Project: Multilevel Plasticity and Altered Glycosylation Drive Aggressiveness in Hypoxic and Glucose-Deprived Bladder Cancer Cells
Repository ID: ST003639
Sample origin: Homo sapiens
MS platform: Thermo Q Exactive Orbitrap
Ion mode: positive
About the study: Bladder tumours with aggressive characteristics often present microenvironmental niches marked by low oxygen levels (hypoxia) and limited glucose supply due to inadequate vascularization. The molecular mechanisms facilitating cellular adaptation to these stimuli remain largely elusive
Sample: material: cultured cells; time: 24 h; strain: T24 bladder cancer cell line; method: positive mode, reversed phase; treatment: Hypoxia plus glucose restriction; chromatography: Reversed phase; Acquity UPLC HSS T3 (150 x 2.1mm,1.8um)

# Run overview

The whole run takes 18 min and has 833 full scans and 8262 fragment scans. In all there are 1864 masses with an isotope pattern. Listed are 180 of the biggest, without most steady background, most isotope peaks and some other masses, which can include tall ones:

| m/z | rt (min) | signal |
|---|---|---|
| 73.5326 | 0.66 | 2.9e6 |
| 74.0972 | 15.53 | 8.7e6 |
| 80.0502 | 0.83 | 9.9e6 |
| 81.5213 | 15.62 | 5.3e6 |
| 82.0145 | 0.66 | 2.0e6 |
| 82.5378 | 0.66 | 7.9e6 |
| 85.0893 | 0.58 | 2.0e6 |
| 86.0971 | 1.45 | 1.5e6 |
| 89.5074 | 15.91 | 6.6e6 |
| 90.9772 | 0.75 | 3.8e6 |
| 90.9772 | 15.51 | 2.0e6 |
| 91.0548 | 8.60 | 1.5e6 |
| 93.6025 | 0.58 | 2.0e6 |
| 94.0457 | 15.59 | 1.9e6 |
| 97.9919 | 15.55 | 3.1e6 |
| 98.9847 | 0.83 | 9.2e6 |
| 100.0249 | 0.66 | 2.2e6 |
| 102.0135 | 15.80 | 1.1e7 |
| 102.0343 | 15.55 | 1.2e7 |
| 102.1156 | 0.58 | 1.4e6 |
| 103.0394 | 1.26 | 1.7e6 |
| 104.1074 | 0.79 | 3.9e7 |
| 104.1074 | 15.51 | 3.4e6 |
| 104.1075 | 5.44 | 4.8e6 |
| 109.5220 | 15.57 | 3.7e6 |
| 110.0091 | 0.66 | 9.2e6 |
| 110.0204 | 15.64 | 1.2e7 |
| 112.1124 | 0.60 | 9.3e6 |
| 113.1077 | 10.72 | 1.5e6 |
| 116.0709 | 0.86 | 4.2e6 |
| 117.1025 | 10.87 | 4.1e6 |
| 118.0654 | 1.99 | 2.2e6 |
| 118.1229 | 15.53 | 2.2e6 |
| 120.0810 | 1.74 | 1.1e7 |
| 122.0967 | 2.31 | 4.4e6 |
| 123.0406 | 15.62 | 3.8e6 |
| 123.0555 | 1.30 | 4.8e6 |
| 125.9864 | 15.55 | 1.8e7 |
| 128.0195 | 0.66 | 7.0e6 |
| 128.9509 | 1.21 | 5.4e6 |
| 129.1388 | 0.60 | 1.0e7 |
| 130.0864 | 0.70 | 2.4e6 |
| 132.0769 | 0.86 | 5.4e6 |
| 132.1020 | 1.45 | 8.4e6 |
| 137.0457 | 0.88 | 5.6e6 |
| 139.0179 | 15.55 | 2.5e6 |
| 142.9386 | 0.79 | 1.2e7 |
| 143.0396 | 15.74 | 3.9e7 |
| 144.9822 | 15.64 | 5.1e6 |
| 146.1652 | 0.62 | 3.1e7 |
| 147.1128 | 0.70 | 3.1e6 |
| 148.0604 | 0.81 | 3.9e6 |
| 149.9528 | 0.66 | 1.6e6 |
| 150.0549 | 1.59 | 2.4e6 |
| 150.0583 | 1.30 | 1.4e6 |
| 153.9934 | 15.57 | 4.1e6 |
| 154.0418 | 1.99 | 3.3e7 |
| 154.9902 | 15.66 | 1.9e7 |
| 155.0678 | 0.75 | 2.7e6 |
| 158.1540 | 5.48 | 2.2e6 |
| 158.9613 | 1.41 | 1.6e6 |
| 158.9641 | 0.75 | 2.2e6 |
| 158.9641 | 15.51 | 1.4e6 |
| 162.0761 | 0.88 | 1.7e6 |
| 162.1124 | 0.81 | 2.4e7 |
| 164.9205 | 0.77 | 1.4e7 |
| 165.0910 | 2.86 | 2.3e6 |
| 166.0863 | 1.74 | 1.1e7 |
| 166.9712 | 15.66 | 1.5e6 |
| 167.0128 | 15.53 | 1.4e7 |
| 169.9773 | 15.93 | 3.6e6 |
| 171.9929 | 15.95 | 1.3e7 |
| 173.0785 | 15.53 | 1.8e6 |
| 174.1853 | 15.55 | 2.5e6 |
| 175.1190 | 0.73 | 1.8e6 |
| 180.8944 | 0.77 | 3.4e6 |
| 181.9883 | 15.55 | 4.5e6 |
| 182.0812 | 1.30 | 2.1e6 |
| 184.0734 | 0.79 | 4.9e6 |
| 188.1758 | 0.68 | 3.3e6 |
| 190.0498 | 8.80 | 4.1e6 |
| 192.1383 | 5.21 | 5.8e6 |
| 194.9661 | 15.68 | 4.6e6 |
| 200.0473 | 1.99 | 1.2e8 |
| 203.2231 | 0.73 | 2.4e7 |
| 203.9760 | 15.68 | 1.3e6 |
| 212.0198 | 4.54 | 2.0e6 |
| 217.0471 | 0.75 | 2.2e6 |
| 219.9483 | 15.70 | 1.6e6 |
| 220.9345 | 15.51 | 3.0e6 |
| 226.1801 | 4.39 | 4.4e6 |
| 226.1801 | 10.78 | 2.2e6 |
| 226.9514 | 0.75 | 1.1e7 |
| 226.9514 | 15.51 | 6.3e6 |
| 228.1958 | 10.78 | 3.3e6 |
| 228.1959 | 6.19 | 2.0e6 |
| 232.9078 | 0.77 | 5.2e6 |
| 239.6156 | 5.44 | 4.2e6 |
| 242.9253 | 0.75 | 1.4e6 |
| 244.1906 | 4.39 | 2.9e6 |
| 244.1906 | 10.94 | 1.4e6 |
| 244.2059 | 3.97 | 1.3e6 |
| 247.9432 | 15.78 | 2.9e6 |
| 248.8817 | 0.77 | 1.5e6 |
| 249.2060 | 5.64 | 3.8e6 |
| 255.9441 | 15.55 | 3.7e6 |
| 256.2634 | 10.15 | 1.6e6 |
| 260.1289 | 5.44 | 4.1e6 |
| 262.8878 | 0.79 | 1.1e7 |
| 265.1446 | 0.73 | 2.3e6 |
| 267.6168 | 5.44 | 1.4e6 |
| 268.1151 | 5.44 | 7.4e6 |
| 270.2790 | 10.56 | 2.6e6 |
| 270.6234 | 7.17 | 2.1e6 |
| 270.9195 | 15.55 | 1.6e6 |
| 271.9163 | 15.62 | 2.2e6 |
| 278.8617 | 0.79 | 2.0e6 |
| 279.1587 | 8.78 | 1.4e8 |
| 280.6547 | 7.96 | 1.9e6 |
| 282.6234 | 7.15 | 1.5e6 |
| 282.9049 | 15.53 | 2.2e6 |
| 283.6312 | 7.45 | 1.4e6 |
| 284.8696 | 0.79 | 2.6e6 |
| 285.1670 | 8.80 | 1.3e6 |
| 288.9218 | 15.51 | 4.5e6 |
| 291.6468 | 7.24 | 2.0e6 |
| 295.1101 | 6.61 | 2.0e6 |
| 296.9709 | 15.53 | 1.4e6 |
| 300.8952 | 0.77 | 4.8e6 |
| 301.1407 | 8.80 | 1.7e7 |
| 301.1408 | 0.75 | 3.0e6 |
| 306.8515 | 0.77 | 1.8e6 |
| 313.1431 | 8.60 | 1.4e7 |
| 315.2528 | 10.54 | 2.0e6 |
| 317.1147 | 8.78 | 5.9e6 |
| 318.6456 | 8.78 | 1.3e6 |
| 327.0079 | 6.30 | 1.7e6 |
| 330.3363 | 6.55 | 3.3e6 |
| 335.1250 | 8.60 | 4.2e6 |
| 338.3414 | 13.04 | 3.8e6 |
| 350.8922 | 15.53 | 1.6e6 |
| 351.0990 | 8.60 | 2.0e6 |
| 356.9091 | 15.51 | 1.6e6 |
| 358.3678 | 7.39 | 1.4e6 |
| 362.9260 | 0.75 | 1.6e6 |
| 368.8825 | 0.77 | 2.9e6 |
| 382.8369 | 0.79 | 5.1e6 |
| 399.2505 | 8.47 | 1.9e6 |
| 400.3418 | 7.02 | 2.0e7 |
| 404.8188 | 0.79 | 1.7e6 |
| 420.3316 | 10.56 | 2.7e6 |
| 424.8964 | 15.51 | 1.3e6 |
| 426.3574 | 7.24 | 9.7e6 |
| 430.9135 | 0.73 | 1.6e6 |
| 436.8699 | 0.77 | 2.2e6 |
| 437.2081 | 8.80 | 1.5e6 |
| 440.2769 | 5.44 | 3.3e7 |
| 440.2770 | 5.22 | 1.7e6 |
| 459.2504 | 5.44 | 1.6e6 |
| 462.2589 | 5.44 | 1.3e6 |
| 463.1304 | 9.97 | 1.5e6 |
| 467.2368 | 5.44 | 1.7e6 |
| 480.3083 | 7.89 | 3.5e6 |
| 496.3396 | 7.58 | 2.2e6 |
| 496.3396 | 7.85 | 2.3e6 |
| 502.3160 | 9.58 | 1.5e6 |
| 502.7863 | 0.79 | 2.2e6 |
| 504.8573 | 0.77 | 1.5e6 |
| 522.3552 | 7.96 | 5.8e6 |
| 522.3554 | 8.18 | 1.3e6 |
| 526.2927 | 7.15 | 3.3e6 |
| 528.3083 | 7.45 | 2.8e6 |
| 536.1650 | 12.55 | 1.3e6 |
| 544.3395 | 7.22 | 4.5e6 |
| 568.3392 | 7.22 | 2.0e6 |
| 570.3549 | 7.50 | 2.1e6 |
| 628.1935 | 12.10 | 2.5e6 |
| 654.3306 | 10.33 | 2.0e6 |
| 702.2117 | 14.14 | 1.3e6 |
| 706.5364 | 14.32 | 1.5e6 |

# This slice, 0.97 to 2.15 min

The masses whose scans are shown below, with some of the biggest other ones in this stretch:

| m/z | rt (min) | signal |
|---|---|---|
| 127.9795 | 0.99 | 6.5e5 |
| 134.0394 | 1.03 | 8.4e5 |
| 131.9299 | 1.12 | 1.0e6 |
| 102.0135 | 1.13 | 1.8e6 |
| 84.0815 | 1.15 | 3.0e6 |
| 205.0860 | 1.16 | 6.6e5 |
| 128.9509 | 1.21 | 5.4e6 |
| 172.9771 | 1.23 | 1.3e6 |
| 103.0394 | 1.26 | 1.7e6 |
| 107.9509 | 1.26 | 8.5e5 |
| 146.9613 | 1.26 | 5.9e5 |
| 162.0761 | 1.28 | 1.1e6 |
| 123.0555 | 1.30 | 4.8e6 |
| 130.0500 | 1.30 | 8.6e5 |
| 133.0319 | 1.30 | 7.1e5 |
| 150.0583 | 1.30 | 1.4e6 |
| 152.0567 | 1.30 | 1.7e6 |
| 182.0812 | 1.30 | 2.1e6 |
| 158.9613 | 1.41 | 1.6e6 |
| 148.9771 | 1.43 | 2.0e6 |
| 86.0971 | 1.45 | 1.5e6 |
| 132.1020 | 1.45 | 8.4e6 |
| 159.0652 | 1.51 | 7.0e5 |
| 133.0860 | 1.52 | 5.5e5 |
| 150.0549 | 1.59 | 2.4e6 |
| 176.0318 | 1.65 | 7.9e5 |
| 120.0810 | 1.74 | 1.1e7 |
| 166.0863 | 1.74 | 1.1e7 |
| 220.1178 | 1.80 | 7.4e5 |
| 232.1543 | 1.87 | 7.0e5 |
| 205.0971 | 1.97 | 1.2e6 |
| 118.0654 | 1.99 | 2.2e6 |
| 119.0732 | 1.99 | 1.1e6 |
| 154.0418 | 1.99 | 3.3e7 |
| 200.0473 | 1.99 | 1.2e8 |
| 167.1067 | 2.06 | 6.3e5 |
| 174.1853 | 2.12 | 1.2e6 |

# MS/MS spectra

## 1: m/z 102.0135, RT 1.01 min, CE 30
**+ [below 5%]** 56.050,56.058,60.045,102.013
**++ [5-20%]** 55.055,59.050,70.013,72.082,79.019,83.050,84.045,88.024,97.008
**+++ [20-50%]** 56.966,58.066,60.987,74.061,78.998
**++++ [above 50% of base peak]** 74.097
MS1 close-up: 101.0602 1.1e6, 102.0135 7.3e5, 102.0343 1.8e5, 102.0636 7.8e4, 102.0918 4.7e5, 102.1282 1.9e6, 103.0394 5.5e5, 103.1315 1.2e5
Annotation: Not annotated. The spectrum may be mixed.

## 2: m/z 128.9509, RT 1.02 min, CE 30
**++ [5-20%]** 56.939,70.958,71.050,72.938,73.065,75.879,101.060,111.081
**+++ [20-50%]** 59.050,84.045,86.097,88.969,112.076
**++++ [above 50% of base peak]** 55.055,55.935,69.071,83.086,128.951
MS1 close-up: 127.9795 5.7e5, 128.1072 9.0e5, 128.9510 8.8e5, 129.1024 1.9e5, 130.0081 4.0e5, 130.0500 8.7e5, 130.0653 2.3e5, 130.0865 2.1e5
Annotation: Probably not a sample metabolite as such: iron adduct ion, FeC2H3NO2+. A better scan would help confirm this.

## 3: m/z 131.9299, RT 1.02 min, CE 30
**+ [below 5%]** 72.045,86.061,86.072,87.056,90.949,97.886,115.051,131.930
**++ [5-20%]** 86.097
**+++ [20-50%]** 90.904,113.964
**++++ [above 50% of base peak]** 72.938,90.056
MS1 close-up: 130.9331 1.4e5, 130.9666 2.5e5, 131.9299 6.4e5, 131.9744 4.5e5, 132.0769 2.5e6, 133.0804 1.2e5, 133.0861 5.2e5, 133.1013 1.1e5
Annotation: Unknown. The spectrum may be mixed.

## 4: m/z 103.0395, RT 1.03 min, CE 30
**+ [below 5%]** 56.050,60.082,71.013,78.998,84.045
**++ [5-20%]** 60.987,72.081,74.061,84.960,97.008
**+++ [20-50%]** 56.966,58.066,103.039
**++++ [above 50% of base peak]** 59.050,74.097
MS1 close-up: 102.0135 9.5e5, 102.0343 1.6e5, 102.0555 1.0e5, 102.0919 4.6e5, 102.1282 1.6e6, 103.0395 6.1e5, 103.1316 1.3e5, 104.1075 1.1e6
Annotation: Ion formula probably C4H7O3+. A better scan would help confirm this.

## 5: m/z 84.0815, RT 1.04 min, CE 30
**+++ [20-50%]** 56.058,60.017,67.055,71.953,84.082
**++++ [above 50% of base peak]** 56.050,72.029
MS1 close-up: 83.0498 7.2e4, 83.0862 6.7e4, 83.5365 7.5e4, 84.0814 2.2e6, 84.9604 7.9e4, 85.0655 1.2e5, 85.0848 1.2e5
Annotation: Losses from the precursor: NH3 to 67.055, C2H4 to 56.050. By mass alone: 67.055 C5H7+, 56.050 C3H6N+.

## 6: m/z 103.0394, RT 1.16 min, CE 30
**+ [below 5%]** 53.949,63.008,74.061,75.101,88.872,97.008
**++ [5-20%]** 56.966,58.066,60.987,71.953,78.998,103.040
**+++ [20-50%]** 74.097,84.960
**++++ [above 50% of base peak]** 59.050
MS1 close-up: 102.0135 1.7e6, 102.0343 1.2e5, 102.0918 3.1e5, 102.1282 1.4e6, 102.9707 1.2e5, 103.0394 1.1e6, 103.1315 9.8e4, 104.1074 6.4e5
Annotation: The ion is C4H7O3+. Possibly formed in the source.
Annotated peaks: 59.050: C3H7O+; 103.040: C4H7O3+ (precursor)

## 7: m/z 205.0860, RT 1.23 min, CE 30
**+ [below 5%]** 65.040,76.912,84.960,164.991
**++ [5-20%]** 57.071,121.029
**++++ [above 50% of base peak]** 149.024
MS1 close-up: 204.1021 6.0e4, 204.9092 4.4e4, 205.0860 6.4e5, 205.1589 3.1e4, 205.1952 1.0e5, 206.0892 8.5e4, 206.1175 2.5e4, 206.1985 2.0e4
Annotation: The ion is C12H13O3+.
Annotated peaks: 57.071: C4H9+; 121.029: C7H5O2+; 149.024: C8H5O3+

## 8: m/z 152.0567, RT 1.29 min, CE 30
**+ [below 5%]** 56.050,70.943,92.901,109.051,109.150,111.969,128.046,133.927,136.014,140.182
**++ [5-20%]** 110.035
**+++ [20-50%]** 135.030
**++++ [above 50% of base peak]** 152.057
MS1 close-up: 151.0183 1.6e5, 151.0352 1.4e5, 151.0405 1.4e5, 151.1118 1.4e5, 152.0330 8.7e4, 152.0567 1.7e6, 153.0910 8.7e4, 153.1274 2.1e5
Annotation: The ion is C5H6N5O+. Likely class: Imidazopyrimidines.
Annotated peaks: 56.050: C3H6N+; 110.035: C4H4N3O+; 135.030: C5H3N4O+; 152.057: C5H6N5O+ (precursor)

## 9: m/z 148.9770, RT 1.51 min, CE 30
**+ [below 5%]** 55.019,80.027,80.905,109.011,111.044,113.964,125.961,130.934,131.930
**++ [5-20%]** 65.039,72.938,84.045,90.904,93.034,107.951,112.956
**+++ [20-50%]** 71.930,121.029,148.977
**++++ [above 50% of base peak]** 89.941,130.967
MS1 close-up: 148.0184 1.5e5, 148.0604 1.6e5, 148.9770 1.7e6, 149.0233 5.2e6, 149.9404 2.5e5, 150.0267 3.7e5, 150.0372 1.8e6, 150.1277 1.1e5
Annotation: Reads as inorganic or metal-containing ion. The spectrum may be mixed.

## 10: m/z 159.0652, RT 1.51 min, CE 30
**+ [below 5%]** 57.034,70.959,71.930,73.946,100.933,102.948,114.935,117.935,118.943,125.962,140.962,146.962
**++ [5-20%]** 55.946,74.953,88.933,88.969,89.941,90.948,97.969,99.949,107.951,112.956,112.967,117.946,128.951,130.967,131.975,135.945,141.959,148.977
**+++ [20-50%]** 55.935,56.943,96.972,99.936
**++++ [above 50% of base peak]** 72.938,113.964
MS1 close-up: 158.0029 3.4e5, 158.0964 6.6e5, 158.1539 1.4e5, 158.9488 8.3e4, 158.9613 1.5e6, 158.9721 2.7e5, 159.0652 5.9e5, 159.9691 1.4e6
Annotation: Ion formula probably C7H11O4+. Possibly formed in the source. Some main peaks are unassigned, so the spectrum may be mixed. The spectrum may be mixed.

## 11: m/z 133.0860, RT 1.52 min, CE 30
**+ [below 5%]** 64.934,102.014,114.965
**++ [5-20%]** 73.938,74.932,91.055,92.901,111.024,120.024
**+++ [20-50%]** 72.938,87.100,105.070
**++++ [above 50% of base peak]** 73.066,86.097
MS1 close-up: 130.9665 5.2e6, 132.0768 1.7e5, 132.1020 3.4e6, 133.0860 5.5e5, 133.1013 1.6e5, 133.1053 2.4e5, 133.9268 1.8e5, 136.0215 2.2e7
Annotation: Losses from the precursor: C2H4O2 to 73.066. By mass alone: 73.066 C4H9O+. The spectrum may be mixed.

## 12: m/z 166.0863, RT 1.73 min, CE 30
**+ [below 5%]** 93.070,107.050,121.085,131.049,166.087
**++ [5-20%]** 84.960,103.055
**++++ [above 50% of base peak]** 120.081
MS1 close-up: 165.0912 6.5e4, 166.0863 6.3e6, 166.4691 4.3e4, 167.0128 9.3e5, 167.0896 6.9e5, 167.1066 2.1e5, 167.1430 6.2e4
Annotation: [M+H]+, C9H11NO2, NC(Cc1ccccc1)C(=O)O, Phenylalanine [level 2] Isomers are not excluded.
Annotated peaks: 93.070: C7H9+; 103.055: C8H7+; 107.050: C7H7O+; 120.081: C8H10N+; 131.049: C9H7O+; 166.087: C9H12NO2+ (precursor)

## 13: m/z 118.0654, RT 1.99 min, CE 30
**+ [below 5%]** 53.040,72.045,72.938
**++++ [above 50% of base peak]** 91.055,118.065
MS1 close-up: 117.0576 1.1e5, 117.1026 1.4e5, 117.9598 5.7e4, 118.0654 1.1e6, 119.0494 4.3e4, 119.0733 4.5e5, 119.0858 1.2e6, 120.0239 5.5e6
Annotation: The ion is C8H8N+. Possibly formed in the source.
Annotated peaks: 91.055: C7H7+; 118.065: C8H8N+ (precursor)

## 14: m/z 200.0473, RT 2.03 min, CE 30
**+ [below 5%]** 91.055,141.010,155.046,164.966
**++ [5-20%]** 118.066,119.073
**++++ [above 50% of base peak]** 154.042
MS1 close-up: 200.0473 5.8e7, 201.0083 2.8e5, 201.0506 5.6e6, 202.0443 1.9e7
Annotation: Neutral formula C9H10ClNO2 ([M+H]+); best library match Fenclonine, SMILES NC(Cc1ccc(Cl)cc1)C(=O)O. Isomers are not excluded.
Annotated peaks: 91.055: C7H7+ benzyl/tropylium; 118.066: C8H8N+; 119.073: C8H9N+•; 154.042: C8H9ClN+

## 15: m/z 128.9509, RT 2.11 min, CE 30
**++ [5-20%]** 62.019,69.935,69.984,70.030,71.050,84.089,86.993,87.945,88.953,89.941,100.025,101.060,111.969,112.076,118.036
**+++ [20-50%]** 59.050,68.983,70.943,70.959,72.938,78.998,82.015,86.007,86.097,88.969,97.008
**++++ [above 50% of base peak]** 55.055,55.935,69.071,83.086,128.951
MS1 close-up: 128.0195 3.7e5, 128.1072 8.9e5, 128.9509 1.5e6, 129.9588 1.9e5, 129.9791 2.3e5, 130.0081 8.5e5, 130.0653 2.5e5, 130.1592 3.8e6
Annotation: Probably not a sample metabolite as such: iron adduct ion, FeC2H3NO2+. A better scan would help confirm this.

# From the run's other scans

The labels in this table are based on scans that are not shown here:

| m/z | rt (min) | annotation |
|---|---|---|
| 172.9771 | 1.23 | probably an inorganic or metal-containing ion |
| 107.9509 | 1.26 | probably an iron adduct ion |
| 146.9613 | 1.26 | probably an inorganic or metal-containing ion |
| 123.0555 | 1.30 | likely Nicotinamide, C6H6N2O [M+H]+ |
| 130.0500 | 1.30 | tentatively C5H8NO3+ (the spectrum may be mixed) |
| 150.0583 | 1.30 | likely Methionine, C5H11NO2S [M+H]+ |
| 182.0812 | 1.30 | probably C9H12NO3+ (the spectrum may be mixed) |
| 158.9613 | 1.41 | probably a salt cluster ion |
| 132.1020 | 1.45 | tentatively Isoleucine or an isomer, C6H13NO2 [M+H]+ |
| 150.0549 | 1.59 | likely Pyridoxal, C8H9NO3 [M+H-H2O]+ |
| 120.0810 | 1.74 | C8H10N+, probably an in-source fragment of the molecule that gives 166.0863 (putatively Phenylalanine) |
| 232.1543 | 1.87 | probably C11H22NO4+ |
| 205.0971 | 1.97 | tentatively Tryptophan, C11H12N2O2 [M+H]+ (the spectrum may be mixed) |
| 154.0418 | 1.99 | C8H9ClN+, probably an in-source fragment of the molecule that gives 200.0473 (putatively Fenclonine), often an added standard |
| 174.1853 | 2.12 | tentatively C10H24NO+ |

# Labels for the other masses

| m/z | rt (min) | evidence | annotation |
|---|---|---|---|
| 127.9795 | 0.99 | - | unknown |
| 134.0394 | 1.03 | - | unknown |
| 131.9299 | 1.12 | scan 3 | unknown |
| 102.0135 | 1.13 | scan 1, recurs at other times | unknown (perhaps background, or a peak's tail) |
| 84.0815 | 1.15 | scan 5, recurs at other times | unknown (perhaps background, or a peak's tail) |
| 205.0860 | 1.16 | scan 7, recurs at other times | C12H13O3+ (perhaps background, or a peak's tail) |
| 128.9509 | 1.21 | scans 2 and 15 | probably an iron adduct ion |
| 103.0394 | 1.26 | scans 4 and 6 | tentatively C4H7O3+ |
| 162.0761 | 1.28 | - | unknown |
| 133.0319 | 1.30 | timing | probably [M+H-NH3]+ of the molecule that gives 150.0583 (likely Methionine) |
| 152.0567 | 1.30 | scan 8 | C5H6N5O+ |
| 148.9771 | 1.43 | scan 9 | probably an inorganic or metal-containing ion |
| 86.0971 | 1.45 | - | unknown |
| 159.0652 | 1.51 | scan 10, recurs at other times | tentatively C7H11O4+ (the spectrum may be mixed) (perhaps background, or a peak's tail) |
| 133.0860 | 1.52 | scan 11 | unknown |
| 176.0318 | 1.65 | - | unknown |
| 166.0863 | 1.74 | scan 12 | putatively Phenylalanine, C9H11NO2 [M+H]+ |
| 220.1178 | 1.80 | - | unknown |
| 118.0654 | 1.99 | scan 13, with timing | C8H8N+, probably an in-source fragment of the molecule that gives 200.0473 (putatively Fenclonine), often an added standard |
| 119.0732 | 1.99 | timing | probably an in-source fragment of the molecule that gives 200.0473 (putatively Fenclonine), often an added standard |
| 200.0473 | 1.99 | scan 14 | putatively Fenclonine, C9H10ClNO2 [M+H]+, often an added standard |
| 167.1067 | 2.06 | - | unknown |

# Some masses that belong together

- At 1.30 min, 2 masses probably come from one molecule, likely Methionine (C5H11NO2S): 150.0583 [M+H]+ and 133.0319 [M+H-NH3]+.
- At 1.74 min, 2 masses probably come from one molecule, putatively Phenylalanine (C9H11NO2): 166.0863 [M+H]+ and 120.0810 fragment.
- At 1.99 min, 4 masses probably come from one molecule, putatively Fenclonine (C9H10ClNO2), often an added standard: 200.0473 [M+H]+, 118.0654 fragment, 119.0732 fragment and 154.0418 fragment.